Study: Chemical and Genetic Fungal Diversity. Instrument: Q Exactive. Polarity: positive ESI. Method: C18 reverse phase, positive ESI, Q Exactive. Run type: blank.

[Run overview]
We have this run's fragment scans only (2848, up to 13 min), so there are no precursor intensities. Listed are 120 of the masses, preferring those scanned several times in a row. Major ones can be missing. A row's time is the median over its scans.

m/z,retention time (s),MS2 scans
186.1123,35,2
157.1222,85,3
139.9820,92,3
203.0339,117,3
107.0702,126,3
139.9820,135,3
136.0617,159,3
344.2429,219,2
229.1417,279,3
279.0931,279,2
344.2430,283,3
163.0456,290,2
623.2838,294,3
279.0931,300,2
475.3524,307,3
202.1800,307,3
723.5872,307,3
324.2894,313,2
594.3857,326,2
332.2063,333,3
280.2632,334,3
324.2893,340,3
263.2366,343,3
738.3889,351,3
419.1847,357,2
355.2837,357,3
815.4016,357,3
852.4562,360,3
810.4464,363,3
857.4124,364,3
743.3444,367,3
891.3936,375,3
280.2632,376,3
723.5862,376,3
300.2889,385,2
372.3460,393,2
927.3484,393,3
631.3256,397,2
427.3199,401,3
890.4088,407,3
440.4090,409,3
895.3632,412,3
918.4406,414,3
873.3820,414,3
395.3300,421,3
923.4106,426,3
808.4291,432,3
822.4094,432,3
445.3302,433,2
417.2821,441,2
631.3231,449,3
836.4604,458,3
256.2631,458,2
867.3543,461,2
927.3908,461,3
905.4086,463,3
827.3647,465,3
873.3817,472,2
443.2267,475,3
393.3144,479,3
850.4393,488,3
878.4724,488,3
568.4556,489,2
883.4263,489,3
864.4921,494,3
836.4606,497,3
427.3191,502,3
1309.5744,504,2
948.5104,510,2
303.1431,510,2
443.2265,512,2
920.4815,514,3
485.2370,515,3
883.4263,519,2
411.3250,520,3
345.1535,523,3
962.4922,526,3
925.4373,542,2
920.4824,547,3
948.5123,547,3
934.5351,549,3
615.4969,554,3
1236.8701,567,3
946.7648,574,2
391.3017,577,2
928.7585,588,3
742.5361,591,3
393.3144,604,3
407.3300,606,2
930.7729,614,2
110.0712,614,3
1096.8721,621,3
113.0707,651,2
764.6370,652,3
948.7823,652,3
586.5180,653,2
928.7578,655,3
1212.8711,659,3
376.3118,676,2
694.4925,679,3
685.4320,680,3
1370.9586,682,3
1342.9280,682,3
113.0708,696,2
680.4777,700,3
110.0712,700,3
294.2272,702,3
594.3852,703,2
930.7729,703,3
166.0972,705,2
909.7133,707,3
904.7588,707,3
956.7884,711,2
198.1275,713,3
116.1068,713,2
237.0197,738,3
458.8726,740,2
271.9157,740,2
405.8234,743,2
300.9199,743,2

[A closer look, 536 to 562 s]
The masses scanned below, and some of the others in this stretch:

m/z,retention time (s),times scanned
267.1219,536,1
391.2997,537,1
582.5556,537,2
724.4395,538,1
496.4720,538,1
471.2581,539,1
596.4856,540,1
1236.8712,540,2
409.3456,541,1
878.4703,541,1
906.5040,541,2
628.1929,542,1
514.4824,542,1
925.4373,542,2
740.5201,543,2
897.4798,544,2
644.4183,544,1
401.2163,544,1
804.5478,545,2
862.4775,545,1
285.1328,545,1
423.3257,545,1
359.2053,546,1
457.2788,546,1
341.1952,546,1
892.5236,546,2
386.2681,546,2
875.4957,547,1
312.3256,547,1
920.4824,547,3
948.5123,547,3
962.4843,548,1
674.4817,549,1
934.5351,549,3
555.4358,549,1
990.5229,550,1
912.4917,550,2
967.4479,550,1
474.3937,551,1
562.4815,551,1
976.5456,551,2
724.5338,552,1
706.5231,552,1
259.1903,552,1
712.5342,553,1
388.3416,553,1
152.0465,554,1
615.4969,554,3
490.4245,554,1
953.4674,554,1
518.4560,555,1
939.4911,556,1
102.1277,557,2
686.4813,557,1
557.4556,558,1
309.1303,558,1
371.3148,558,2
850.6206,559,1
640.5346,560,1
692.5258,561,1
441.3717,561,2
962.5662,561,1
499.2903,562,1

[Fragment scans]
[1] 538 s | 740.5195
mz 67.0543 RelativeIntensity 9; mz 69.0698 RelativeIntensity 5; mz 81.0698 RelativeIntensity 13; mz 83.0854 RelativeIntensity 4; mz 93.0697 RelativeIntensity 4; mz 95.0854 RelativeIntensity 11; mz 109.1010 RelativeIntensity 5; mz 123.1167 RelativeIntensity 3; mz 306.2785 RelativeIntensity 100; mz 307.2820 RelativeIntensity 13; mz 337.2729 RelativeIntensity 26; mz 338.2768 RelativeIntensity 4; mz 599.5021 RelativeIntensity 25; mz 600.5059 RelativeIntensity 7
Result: Losses from the precursor: C2H8NO4P to 599.5021. Ion C41H75NO8P+, likely [M+H]+ of C41H74NO8P; structure open. Confidence 0.99. Likely class: Glycerophospholipids.

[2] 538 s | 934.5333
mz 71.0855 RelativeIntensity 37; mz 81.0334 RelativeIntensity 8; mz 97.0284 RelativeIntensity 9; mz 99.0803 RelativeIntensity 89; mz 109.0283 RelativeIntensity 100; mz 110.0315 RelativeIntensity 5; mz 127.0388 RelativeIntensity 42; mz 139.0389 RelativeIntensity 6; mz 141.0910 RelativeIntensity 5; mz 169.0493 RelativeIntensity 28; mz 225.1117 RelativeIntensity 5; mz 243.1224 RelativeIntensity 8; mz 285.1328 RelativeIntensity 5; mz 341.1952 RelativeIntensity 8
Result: Ion C46H80NO18+, likely [M+NH4]+ of C46H76O18; structure open. Confidence 0.90.

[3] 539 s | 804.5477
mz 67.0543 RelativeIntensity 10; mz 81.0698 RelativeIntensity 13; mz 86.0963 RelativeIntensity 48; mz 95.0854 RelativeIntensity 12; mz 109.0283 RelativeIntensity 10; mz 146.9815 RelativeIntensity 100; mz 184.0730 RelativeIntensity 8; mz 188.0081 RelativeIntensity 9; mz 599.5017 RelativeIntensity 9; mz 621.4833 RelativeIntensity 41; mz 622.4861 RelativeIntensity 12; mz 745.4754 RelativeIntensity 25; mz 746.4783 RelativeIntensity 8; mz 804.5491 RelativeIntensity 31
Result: Losses from the precursor: C3H9N to 745.4754. Tentatively the lipid PC 36:4 (C44H80NO8P, [M+Na]+). Confidence 0.60.

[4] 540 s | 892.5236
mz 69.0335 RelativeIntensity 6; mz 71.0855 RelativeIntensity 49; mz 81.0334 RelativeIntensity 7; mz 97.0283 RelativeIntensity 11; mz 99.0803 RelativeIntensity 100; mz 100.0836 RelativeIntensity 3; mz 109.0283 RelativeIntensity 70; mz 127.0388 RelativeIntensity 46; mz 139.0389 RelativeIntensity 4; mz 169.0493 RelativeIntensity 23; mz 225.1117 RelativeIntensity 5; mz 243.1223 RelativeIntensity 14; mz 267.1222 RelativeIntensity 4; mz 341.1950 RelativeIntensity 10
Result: Best ion formula, uncertain: C44H78NO17+. Confidence 0.62.

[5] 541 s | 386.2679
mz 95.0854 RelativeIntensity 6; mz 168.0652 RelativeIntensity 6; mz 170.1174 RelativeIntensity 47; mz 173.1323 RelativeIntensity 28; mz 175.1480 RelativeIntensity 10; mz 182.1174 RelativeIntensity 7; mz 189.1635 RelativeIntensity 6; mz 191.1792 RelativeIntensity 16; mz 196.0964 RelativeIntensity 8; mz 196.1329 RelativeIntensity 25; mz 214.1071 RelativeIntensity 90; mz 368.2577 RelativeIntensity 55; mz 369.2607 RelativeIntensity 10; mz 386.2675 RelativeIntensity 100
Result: Losses from the precursor: H2O to 368.2577. Ion C24H36NO3+, likely [M+H]+ of C24H35NO3; structure open. Confidence 0.92.

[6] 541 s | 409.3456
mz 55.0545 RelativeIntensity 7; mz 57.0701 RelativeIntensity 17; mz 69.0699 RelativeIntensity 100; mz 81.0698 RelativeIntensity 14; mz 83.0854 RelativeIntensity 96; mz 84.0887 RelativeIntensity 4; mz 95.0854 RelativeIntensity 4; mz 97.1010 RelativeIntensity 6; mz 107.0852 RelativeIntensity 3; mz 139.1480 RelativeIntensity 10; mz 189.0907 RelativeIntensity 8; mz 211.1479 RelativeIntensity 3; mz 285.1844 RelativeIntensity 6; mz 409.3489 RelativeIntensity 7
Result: Composition C29H45O+; not identified further. Confidence 0.92. Likely class: Steroids and steroid derivatives.

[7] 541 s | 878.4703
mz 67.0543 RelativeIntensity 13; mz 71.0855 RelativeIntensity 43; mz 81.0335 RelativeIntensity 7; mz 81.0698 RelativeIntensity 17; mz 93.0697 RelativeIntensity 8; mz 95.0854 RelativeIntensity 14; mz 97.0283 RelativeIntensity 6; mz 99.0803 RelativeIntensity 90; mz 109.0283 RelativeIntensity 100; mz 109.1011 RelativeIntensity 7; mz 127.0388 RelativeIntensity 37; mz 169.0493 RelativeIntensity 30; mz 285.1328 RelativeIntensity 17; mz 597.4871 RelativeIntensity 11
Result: Best ion formula, uncertain: C42H72NO18+. Confidence 0.56.

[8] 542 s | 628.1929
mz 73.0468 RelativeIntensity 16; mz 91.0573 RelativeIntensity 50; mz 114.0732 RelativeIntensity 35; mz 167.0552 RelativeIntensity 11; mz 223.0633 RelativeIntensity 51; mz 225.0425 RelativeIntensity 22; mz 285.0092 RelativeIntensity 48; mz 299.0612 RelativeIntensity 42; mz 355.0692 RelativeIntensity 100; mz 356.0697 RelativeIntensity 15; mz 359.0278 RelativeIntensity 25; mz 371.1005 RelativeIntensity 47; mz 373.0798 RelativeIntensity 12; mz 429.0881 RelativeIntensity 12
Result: Reads as siloxane background ion. Confidence 0.95.

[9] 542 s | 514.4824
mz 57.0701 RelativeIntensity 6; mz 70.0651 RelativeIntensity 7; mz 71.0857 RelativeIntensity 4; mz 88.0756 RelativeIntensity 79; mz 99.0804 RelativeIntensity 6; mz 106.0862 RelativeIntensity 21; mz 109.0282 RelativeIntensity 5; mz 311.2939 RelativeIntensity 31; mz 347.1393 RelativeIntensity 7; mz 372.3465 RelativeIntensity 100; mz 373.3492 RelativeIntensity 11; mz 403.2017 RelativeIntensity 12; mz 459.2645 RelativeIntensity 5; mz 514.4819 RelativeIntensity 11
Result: Best ion formula, uncertain: C31H64NO4+. This ion alone may not settle the call. Confidence 0.82.

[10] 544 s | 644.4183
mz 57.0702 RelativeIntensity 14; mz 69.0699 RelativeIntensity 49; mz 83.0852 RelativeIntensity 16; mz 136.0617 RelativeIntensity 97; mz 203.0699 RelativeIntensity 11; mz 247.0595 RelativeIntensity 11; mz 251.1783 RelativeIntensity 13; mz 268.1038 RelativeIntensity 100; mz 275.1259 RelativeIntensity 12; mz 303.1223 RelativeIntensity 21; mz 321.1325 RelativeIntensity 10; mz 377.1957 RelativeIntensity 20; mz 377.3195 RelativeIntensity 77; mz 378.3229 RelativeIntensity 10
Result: Fragments with one fitting formula: 136.0617 C5H6N5+, 83.0852 C6H11+, 69.0699 C5H9+, 57.0702 C4H9+. Possible markers: 136.0617 (protonated adenine).

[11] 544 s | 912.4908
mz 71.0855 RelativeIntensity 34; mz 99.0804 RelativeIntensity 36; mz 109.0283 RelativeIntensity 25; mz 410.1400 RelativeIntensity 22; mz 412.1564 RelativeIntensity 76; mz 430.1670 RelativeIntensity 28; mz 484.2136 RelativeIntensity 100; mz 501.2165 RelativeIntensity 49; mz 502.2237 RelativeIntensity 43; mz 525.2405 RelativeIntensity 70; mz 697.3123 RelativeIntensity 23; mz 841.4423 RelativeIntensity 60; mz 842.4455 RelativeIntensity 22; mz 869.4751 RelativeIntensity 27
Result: Fragments with one fitting formula: 109.0283 C6H5O2+, 99.0804 C6H11O+, 71.0855 C5H11+.

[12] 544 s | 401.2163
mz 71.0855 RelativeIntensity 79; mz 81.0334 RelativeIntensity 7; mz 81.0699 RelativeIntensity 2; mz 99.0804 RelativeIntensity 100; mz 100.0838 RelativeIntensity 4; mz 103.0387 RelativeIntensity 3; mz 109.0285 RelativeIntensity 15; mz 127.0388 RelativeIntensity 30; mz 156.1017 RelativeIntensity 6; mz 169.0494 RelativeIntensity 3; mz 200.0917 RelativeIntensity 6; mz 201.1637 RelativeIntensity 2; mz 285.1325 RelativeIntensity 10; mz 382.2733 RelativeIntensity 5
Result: Ion C20H33O8+, likely [M+H]+ of C20H32O8; structure open. Confidence 0.72.

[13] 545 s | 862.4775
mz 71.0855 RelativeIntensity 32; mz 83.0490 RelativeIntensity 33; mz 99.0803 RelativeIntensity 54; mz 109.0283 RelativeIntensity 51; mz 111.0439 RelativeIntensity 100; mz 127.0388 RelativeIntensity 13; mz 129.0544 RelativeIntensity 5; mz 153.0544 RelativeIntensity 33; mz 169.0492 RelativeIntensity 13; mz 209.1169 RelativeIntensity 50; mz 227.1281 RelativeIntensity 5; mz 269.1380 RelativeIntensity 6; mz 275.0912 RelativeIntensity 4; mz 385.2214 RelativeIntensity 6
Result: Fragments with one fitting formula: 153.0544 C8H9O3+, 111.0439 C6H7O2+, 109.0283 C6H5O2+, 99.0803 C6H11O+, 83.0490 C5H7O+.

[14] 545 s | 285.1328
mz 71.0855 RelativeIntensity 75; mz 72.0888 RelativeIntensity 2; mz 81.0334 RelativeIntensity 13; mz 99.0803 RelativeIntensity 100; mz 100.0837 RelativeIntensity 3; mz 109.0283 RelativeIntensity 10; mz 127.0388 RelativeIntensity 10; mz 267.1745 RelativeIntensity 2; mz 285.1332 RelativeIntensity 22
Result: Best ion formula, uncertain: C14H21O6+. Confidence 0.82.
Possible structures for C14H20O6 [M+H]+ (probability): CC(=O)OC1COC2C1OC1OC3(CCCCC3)OC12, p=0.13; other, p=0.87

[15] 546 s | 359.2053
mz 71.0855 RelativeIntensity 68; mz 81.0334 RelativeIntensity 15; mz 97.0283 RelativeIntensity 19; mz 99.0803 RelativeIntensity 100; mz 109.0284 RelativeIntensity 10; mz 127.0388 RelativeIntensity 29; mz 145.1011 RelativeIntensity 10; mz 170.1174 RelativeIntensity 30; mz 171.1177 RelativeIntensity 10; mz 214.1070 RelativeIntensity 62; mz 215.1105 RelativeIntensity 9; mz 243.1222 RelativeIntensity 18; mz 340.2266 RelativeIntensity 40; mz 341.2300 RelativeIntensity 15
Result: Fragments with one fitting formula: 170.1174 C9H16NO2+, 127.0388 C6H7O3+, 99.0803 C6H11O+, 97.0283 C5H5O2+, 71.0855 C5H11+.

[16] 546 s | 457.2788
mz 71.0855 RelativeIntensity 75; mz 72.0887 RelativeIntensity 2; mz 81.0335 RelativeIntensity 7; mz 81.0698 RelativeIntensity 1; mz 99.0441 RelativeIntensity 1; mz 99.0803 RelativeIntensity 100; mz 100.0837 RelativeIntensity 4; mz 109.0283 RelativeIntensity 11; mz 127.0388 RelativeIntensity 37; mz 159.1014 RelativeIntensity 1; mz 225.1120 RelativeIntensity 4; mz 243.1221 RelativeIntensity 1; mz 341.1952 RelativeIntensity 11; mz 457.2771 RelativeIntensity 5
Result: Composition C24H41O8+; not identified further. Confidence 0.98.

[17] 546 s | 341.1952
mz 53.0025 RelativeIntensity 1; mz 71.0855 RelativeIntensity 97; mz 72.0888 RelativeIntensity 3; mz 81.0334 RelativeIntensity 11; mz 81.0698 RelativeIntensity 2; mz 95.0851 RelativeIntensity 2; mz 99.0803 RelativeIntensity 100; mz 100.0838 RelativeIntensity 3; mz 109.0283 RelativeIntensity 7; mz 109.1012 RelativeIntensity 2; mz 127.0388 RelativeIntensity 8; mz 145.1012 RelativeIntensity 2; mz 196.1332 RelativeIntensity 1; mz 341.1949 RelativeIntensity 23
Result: Composition C18H29O6+; not identified further. May be an in-source fragment. Confidence 0.91.

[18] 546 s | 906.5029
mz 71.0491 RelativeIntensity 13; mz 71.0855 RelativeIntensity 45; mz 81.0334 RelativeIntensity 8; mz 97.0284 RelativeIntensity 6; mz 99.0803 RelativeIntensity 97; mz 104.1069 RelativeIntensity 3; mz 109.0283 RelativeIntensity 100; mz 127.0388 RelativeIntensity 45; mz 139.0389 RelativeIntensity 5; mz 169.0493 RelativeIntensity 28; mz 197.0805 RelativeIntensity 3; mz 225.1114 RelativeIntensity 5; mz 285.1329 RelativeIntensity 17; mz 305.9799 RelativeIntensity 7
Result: Best ion formula, uncertain: C44H76NO18+. Confidence 0.69.

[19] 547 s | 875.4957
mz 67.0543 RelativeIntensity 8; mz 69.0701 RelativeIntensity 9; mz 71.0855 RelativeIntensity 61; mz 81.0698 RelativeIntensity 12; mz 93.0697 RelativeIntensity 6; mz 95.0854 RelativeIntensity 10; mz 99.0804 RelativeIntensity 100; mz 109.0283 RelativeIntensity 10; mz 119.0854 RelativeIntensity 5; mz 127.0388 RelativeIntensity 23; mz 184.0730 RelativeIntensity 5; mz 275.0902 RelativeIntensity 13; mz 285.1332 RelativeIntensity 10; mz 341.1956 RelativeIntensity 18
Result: Best ion formula, uncertain: C44H75O17+. This ion alone may not settle the call. Confidence 0.67.

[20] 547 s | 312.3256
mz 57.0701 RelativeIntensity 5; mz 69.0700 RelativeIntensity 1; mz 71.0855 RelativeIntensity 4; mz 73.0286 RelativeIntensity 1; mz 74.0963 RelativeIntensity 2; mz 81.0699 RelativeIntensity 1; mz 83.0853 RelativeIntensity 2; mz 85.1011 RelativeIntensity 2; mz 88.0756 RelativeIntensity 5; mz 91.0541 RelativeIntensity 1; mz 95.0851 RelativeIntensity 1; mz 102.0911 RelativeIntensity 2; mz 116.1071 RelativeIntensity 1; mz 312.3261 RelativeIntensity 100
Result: Tentatively Icosanamide, CCCCCCCCCCCCCCCCCCCC(N)=O or a related isomer (C20H41NO, [M+H]+). Confidence 0.52. Likely class: Fatty Acyls.
Possible structures for C20H41NO [M+H]+ (probability): Icosanamide, CCCCCCCCCCCCCCCCCCCC(N)=O, p=0.35; other, p=0.65

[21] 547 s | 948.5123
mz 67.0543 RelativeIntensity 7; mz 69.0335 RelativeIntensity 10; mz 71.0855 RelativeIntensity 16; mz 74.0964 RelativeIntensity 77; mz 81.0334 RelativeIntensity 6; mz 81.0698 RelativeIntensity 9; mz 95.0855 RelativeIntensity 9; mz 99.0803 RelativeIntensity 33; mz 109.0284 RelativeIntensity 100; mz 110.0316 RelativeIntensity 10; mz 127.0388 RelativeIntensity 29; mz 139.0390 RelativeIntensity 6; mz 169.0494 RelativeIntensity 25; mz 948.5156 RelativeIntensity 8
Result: Fragments with one fitting formula: 169.0494 C8H9O4+, 127.0388 C6H7O3+, 109.0284 C6H5O2+, 99.0803 C6H11O+, 74.0964 C4H12N+.

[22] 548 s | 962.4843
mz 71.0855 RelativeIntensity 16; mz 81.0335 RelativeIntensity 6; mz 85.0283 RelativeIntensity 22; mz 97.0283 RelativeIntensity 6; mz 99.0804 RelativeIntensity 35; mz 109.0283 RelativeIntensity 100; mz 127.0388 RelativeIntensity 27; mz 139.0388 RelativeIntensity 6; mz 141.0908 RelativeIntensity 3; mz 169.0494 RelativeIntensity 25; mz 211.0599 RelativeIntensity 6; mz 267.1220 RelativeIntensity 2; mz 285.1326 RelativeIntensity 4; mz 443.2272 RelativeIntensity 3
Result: Fragments with one fitting formula: 169.0494 C8H9O4+, 127.0388 C6H7O3+, 109.0283 C6H5O2+, 99.0804 C6H11O+, 85.0283 C4H5O2+.

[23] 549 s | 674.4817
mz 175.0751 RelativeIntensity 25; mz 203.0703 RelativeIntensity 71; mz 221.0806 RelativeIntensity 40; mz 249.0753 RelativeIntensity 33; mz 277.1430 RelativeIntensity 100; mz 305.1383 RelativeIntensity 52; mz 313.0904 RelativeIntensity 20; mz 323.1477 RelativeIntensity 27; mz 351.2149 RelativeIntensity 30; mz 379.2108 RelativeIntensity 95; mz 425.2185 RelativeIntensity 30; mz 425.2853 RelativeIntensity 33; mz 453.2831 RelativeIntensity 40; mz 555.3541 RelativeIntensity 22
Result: Best ion formula, uncertain: C36H68NO10+.

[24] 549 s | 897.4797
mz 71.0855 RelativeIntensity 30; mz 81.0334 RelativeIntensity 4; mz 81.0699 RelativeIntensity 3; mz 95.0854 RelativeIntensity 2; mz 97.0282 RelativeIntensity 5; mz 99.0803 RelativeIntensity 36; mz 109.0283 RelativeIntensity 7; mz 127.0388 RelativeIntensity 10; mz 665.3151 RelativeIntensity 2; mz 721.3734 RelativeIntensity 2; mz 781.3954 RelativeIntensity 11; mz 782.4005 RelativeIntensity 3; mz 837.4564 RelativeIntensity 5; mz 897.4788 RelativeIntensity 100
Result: Ion C44H74NaO17+, likely [M+Na]+ of C44H74O17; structure open. Confidence 0.80.

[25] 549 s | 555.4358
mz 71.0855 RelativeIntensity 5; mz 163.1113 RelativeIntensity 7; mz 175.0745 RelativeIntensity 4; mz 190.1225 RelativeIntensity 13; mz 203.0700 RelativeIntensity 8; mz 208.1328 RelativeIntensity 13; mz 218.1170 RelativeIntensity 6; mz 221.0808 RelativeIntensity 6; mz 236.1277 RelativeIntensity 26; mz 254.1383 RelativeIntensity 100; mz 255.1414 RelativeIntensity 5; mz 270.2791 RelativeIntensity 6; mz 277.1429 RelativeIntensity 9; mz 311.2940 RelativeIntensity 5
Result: Best ion formula, uncertain: C31H59N2O6+. Confidence 0.57.

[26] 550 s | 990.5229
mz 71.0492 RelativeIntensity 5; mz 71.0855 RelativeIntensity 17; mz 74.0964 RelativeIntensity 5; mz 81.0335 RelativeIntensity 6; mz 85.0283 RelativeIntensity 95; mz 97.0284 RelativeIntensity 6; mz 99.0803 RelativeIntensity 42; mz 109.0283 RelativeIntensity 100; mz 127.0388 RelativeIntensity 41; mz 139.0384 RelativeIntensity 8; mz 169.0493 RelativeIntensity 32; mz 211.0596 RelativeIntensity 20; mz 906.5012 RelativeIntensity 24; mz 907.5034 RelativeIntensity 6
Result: Best ion formula, uncertain: C48H80NO20+. Confidence 0.62.

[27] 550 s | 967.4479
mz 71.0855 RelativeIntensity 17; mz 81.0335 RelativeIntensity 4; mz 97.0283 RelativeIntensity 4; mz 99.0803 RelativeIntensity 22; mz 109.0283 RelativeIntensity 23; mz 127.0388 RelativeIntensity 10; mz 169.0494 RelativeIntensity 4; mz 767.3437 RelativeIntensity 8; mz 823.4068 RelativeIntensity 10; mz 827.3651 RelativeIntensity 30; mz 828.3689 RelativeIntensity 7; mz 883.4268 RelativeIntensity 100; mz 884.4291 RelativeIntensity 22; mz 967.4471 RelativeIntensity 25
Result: Best ion formula, uncertain: C46H72NaO20+. Confidence 0.51.

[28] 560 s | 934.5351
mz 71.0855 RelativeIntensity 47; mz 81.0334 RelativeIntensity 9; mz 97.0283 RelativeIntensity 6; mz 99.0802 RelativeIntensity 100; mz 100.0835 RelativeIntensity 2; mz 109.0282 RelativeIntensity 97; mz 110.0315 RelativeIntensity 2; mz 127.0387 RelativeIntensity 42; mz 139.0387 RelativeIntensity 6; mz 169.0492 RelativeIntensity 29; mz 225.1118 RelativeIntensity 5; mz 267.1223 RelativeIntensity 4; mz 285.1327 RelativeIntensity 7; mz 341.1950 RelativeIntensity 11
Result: Ion C46H80NO18+, likely [M+NH4]+ of C46H76O18; structure open. Confidence 0.90.

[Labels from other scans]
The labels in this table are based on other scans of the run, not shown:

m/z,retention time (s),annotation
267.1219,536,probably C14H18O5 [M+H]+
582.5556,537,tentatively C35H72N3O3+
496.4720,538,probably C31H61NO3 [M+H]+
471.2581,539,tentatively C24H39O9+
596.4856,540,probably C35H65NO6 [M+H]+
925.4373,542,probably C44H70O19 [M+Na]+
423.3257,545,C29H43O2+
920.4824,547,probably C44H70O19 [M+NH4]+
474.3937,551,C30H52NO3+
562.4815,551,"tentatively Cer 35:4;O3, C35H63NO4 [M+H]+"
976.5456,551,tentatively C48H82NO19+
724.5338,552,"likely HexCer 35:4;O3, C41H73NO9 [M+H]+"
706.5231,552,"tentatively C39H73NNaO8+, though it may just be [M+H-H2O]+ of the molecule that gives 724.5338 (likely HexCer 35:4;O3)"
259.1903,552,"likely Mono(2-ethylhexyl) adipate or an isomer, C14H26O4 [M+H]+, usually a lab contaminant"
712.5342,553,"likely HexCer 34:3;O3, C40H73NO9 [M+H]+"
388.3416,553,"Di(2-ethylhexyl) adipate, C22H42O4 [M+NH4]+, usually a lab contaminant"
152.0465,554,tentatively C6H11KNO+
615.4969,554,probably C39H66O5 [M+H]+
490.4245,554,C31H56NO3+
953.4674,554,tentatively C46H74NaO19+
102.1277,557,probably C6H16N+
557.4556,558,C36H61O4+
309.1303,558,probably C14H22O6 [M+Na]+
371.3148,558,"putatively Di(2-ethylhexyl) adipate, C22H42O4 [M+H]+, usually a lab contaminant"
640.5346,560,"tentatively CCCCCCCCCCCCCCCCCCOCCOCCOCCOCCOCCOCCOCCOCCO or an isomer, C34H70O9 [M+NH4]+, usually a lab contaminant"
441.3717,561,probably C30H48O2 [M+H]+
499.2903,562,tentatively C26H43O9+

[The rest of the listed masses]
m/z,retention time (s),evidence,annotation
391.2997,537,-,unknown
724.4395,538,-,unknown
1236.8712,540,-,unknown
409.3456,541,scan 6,C29H45O+
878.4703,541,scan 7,tentatively C42H72NO18+
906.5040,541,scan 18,tentatively C44H76NO18+
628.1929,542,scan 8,probably a siloxane background ion
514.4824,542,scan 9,tentatively C31H64NO4+
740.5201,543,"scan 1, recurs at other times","probably C41H74NO8P [M+H]+ (perhaps background, or a peak's tail)"
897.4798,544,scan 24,probably C44H74O17 [M+Na]+
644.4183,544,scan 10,unknown
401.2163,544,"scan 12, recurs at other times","probably C20H32O8 [M+H]+ (perhaps background, or a peak's tail)"
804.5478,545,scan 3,"tentatively PC 36:4, C44H80NO8P [M+Na]+"
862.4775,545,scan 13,unknown
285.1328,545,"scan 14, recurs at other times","tentatively C14H21O6+ (perhaps background, or a peak's tail)"
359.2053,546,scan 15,unknown
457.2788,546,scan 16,C24H41O8+
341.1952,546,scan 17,probably C18H29O6+
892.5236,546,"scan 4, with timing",probably [M+NH4]+ of the molecule that gives 897.4798 (C44H74O17)
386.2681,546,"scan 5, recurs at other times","probably C24H35NO3 [M+H]+ (perhaps background, or a peak's tail)"
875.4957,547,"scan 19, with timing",probably [M+H]+ of the molecule that gives 897.4798 (C44H74O17)
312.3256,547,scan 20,"tentatively Icosanamide or an isomer, C20H41NO [M+H]+"
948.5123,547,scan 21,unknown
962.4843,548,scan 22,unknown
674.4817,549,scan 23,tentatively C36H68NO10+
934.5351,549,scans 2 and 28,probably C46H76O18 [M+NH4]+
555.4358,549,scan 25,tentatively C31H59N2O6+
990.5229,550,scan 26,tentatively C48H80NO20+
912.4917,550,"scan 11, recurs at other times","unknown (perhaps background, or a peak's tail)"
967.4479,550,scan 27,tentatively C46H72NaO20+
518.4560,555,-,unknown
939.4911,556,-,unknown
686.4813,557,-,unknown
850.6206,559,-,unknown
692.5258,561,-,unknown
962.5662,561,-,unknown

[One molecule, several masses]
- At 544 s, 3 masses probably come from one molecule, C44H74O17: 897.4798 [M+Na]+, 875.4957 [M+H]+ and 892.5236 [M+NH4]+.